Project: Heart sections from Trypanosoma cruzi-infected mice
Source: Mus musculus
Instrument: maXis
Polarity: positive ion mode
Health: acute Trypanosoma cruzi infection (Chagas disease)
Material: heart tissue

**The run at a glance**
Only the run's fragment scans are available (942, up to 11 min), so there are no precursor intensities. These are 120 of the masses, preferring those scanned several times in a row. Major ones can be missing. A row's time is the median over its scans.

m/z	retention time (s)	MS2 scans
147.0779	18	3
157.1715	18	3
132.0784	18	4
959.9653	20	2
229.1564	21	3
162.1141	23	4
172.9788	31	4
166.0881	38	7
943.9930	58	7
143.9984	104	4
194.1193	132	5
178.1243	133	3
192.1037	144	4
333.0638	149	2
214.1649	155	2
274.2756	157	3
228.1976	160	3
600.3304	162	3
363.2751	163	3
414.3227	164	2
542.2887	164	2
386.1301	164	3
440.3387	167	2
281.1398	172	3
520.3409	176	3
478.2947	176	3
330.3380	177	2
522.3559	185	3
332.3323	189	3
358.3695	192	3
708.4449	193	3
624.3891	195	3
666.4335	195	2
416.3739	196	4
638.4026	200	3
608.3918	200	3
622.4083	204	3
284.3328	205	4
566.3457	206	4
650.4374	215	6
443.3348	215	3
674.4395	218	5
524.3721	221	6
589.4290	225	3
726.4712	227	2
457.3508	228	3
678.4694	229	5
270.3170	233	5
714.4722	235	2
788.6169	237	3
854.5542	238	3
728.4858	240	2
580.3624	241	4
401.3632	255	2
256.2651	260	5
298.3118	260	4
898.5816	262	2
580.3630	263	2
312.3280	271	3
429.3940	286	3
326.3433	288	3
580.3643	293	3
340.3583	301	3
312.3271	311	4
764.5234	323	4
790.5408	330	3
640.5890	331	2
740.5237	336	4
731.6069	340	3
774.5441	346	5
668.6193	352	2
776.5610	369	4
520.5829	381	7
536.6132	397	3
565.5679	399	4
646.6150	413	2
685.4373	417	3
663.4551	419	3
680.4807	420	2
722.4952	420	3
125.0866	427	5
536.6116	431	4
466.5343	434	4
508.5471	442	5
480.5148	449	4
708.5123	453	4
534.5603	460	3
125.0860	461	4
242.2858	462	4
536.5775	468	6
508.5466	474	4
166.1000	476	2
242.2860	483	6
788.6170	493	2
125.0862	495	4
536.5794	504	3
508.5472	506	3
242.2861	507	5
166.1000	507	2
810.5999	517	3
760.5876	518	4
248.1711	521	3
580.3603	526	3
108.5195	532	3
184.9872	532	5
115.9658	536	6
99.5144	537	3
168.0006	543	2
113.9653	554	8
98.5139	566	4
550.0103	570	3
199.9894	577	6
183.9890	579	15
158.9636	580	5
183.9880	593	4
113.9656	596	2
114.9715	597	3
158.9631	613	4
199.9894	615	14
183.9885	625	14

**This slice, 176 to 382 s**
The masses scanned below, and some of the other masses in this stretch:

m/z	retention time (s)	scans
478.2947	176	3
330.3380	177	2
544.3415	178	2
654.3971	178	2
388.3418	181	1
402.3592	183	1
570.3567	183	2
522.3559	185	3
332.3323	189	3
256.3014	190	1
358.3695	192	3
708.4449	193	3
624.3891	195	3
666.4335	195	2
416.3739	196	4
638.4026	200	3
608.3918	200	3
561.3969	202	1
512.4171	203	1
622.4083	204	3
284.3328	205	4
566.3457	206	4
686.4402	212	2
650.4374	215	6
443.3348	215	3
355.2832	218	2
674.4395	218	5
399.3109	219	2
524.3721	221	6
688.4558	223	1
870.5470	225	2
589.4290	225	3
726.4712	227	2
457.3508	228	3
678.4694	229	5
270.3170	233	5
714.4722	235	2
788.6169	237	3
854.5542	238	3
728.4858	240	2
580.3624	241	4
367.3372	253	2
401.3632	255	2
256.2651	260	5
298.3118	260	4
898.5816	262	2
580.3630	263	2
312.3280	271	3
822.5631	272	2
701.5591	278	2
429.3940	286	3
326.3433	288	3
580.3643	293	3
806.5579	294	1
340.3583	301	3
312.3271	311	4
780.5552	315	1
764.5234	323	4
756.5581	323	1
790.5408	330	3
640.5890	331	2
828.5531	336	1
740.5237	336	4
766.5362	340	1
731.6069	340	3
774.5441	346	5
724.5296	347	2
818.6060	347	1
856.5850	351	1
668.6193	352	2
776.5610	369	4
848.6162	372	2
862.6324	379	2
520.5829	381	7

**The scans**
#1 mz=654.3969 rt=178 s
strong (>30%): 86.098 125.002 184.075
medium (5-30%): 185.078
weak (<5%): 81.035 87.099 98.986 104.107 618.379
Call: Tentative composition C31H61NO11P+. This ion alone may not settle the call. Confidence 0.88.

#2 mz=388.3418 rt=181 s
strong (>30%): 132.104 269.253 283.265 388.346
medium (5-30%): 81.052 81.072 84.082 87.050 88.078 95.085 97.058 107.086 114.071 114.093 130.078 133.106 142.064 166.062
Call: Fragments with one fitting formula: 114.093 C6H12NO+, 84.082 C5H10N+. Commonly read as 84.082 (lysine or pipecolate immonium), though other structures fit.

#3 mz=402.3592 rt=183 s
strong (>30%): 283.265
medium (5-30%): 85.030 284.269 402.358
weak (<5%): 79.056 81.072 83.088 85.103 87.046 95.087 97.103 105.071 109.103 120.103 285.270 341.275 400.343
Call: Tentatively 2-hexadecanoyloxyethyl-bis(2-hydroxyethyl)-methylazanium, CCCCCCCCCCCCCCCC(=O)OCC[N+](C)(CCO)CCO or a related isomer (C23H48NO4, [M]+). Confidence 0.68.
Peak assignments:
402.358 C23H48NO4+ precursor
283.265 C18H35O2+
85.030 C4H5O2+
81.072 C6H9+

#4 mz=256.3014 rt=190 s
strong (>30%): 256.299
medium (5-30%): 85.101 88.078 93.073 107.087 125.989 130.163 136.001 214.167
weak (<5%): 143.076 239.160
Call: Tentative composition C17H38N+. This scan alone may not settle the call.

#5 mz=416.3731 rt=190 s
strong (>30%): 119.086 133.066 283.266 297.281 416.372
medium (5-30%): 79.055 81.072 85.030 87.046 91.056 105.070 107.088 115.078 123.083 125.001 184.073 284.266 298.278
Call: Tentative composition C24H50NO4+. Confidence 0.68.
Peak assignments:
416.372 C24H50NO4+ precursor
298.278 C18H36NO2+
297.281 C19H37O2+
283.266 C18H35O2+
133.066 C9H9O+
119.086 C9H11+
105.070 C8H9+
87.046 C4H7O2+
85.030 C4H5O2+
79.055 C6H7+
Possible structures for C24H46O4 [M+NH4]+ (probability):
Dilauroyl peroxide, CCCCCCCCCCCC(=O)OOC(=O)CCCCCCCCCCC: 0.10
none of these: 0.90

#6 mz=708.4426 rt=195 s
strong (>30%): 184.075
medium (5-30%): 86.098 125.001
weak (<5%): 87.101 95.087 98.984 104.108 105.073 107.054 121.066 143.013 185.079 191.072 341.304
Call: Tentative composition C35H67NO11P+.
Peak assignments:
86.098 C5H12N+

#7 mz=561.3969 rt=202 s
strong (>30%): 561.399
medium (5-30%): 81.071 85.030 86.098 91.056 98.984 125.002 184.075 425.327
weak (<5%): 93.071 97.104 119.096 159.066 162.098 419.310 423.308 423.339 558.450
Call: Fragments with one fitting formula: 93.071 C7H9+, 91.056 C7H7+, 86.098 C5H12N+, 85.030 C4H5O2+, 81.071 C6H9+. Commonly read as 91.056 (benzyl or tropylium), though other structures fit.

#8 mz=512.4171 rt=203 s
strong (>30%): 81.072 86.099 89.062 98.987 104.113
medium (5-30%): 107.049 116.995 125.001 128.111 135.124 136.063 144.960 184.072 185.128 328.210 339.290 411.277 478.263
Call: Not annotated.

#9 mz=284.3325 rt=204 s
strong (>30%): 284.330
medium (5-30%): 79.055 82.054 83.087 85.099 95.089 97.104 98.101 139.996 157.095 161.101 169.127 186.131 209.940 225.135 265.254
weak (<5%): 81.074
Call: Tentative composition C19H42N+. May be an in-source fragment.

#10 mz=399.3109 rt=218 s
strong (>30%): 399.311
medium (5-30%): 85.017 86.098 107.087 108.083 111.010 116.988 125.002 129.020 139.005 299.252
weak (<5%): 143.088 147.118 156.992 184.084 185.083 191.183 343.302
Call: Fragments with one fitting formula: 147.118 C11H15+, 107.087 C8H11+, 86.098 C5H12N+. Commonly read as 86.098 (leucine or isoleucine immonium), though other structures fit.

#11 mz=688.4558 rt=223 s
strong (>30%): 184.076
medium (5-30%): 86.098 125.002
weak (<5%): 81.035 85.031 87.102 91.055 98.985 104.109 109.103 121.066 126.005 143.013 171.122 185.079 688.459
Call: Tentative composition C36H67NO9P+. Confidence 0.88. Likely class: Glycerophospholipids.
Peak assignments:
688.459 C36H67NO9P+ precursor
86.098 C5H12N+

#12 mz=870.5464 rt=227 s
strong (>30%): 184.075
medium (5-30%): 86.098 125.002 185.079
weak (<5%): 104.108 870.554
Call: Tentative composition C46H81NO12P+. Confidence 0.76.
Peak assignments:
870.554 C46H81NO12P+ precursor
86.098 C5H12N+
Possible structures (probability):
CCCCCC(O)C=CC1C(=O)CC(O)C1CCCCCCC(=O)OC(COC(=O)CCCCCCCCc1oc(CCC)c(C)c1C)COP(=O)(O)OCC[N+](C)(C)C as [M+H]+: 0.15
CCCCCC(O)C=CC1C(=O)CC(O)C1CCCCCCC(=O)OCC(COP(=O)(O)OCC[N+](C)(C)C)OC(=O)CCCCCCCCc1oc(CCC)c(C)c1C as [M+H]+: 0.08
CCC=CCC(C=CC1C2CC(OO2)C1CC=CCCCC(=O)OC(COC(=O)CCCCCCCC=CCCCCCCCC)COP(=O)([O-])OCC[N+](C)(C)C)OO as [M+H]+: 0.03
none of these: 0.74

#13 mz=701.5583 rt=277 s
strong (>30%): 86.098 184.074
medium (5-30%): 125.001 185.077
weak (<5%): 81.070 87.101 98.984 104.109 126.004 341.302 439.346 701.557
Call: Lipid: SM 34:2;O2 (C39H77N2O6P, [M+H]+).
Peak assignments:
701.557 C39H78N2O6P+ precursor
184.074 C5H15NO4P+
86.098 C5H12N+

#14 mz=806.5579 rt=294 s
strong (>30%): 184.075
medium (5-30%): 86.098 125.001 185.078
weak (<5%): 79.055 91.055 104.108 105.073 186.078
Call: Composition C42H81NO11P+; not identified further. Confidence 0.96.
Peak assignments:
86.098 C5H12N+

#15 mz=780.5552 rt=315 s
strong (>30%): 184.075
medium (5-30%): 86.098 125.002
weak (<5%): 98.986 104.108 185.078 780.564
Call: PC 36:5, C44H78NO8P, [M+H]+; phosphatidylcholine by its class-specific fragments.
Peak assignments:
780.564 C44H79NO8P+ precursor
86.098 C5H12N+

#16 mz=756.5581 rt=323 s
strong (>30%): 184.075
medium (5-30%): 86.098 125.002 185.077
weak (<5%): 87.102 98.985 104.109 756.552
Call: Level 3: PC 34:3 | C42H78NO8P | [M+H]+. Only the total of carbons and double bonds is known.

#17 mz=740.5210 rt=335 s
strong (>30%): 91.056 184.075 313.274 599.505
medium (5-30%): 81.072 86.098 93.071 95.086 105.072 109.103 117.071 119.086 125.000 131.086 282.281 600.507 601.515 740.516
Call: Composition C41H75NO8P+; not identified further. Confidence 0.99. Likely class: Glycerophospholipids.
Peak assignments:
599.505 C39H67O4+
313.274 C19H37O3+
282.281 C18H36NO+
131.086 C10H11+
119.086 C9H11+
117.071 C9H9+
109.103 C8H13+
95.086 C7H11+
93.071 C7H9+
91.056 C7H7+
86.098 C5H12N+

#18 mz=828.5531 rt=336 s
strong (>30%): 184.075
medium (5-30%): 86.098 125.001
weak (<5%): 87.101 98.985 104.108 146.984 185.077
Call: Fragments are those of a phosphatidylcholine. Mass fits PC 40:9, C48H78NO8P, as [M+H]+.
Peak assignments:
86.098 C5H12N+

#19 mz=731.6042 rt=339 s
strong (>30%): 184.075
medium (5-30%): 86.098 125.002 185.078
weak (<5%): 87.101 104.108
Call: SM 36:1;O2, C41H83N2O6P, [M+H]+; sphingomyelin by its class-specific fragments.
Peak assignments:
86.098 C5H12N+

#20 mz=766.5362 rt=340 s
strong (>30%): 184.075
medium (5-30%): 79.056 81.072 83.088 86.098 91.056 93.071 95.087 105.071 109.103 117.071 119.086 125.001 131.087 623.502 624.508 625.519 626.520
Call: Composition C43H77NO8P+; not identified further. Confidence 0.98.
Peak assignments:
184.075 C5H15NO4P+
131.087 C10H11+
119.086 C9H11+
117.071 C9H9+
105.071 C8H9+
95.087 C7H11+
93.071 C7H9+
91.056 C7H7+
86.098 C5H12N+
81.072 C6H9+

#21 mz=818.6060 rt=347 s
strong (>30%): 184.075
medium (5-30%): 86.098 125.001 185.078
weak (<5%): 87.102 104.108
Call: Level 3: PC O-40:7 | C48H84NO7P | [M+H]+.

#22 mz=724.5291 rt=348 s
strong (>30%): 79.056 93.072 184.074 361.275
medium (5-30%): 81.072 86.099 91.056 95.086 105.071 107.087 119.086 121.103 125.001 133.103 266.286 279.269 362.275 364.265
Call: Composition C41H75NO7P+; not identified further. Confidence 1.00.
Peak assignments:
361.275 C23H37O3+
279.269 C19H35O+
266.286 C18H36N+
184.074 C5H15NO4P+
133.103 C10H13+
121.103 C9H13+
119.086 C9H11+
107.087 C8H11+
105.071 C8H9+
95.086 C7H11+
79.056 C6H7+

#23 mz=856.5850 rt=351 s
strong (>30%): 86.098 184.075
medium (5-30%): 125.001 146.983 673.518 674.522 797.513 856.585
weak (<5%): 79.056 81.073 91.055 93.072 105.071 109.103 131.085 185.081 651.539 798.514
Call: [M+H]+ of PC 42:9, C50H82NO8P. Confidence 0.94.
Peak assignments:
856.585 C50H83NO8P+ precursor
797.513 C47H74O8P+ (loss of C3H9N)
93.072 C7H9+
86.098 C5H12N+

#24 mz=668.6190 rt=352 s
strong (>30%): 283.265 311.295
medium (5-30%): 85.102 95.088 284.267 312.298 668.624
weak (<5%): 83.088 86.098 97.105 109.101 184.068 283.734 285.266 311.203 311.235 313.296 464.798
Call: Tentative composition C41H82NO5+.
Peak assignments:
668.624 C41H82NO5+ precursor
311.295 C20H39O2+
283.265 C18H35O2+
85.102 C6H13+

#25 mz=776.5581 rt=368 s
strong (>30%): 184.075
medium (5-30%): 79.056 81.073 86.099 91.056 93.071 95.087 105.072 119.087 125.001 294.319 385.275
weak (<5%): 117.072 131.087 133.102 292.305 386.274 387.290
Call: Composition C45H79NO7P+; not identified further. Confidence 0.98.
Peak assignments:
294.319 C20H40N+
119.087 C9H11+
105.072 C8H9+
95.087 C7H11+
93.071 C7H9+
91.056 C7H7+

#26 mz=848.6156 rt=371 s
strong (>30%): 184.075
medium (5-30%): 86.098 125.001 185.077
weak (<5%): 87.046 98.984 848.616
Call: Composition C49H87NO8P+; not identified further. Confidence 0.99.
Peak assignments:
848.616 C49H87NO8P+ precursor
86.098 C5H12N+

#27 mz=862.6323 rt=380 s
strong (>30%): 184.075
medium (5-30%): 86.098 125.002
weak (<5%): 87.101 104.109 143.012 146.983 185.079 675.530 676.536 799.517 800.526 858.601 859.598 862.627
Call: Ion C50H89NO8P+, likely [M+H]+ of C50H88NO8P; structure open. Confidence 0.93.

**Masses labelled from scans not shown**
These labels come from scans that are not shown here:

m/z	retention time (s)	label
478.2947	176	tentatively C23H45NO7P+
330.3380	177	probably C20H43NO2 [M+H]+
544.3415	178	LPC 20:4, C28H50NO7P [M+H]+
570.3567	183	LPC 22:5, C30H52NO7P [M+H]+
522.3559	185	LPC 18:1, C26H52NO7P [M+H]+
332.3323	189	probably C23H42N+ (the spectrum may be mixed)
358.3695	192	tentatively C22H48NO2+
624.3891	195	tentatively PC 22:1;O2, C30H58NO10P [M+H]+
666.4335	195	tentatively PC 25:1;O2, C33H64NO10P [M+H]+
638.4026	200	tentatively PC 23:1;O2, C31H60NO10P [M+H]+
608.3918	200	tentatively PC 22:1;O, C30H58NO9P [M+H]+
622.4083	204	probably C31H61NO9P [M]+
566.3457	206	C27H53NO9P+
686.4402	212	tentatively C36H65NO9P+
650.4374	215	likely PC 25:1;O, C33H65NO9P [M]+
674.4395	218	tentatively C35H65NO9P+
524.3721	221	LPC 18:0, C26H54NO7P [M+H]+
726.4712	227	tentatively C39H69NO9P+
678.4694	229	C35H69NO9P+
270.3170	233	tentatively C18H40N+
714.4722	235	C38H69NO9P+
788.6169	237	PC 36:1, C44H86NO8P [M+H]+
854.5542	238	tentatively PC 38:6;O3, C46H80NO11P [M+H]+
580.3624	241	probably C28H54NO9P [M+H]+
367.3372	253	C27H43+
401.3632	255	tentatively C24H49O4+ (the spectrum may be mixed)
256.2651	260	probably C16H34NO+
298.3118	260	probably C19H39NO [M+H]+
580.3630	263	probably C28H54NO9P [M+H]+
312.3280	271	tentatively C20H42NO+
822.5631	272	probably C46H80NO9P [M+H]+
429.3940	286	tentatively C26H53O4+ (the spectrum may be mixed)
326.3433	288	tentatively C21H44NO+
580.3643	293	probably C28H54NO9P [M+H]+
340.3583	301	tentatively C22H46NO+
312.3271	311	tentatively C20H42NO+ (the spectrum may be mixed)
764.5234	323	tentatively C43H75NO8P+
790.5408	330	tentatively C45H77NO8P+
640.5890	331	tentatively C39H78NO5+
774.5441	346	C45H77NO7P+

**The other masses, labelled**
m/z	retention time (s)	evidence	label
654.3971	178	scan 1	tentatively C31H61NO11P+
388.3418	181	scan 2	unlabelled
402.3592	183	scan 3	tentatively 2-hexadecanoyloxyethyl-bis(2-hydroxyethyl)-methylazanium or an isomer, C23H48NO4 [M]+, usually a lab contaminant
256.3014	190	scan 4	tentatively C17H38N+
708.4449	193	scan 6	tentatively C35H67NO11P+
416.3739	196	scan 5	tentatively C24H50NO4+
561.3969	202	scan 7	unlabelled
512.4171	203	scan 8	unlabelled
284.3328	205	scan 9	tentatively C19H42N+
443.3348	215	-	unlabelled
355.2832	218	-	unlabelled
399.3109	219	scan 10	unlabelled
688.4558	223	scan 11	tentatively C36H67NO9P+
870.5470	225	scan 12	tentatively C46H81NO12P+
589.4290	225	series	likely a PEG-type polymer or detergent, one of a series 44.026 Da apart in neutral mass
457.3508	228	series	likely a PEG-type polymer or detergent, one of a series 44.026 Da apart in neutral mass
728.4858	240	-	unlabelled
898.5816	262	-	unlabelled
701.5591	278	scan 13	SM 34:2;O2, C39H77N2O6P [M+H]+
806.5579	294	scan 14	C42H81NO11P+
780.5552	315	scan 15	PC 36:5, C44H78NO8P [M+H]+
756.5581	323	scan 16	PC 34:3, C42H78NO8P [M+H]+
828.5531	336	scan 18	PC 40:9, C48H78NO8P [M+H]+
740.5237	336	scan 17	C41H75NO8P+
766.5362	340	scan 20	C43H77NO8P+
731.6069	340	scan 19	SM 36:1;O2, C41H83N2O6P [M+H]+
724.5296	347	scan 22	C41H75NO7P+
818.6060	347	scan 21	PC O-40:7, C48H84NO7P [M+H]+
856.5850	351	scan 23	PC 42:9, C50H82NO8P [M+H]+
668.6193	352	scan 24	tentatively C41H82NO5+
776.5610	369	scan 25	C45H79NO7P+
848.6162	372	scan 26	C49H87NO8P+
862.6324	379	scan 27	probably C50H88NO8P [M+H]+
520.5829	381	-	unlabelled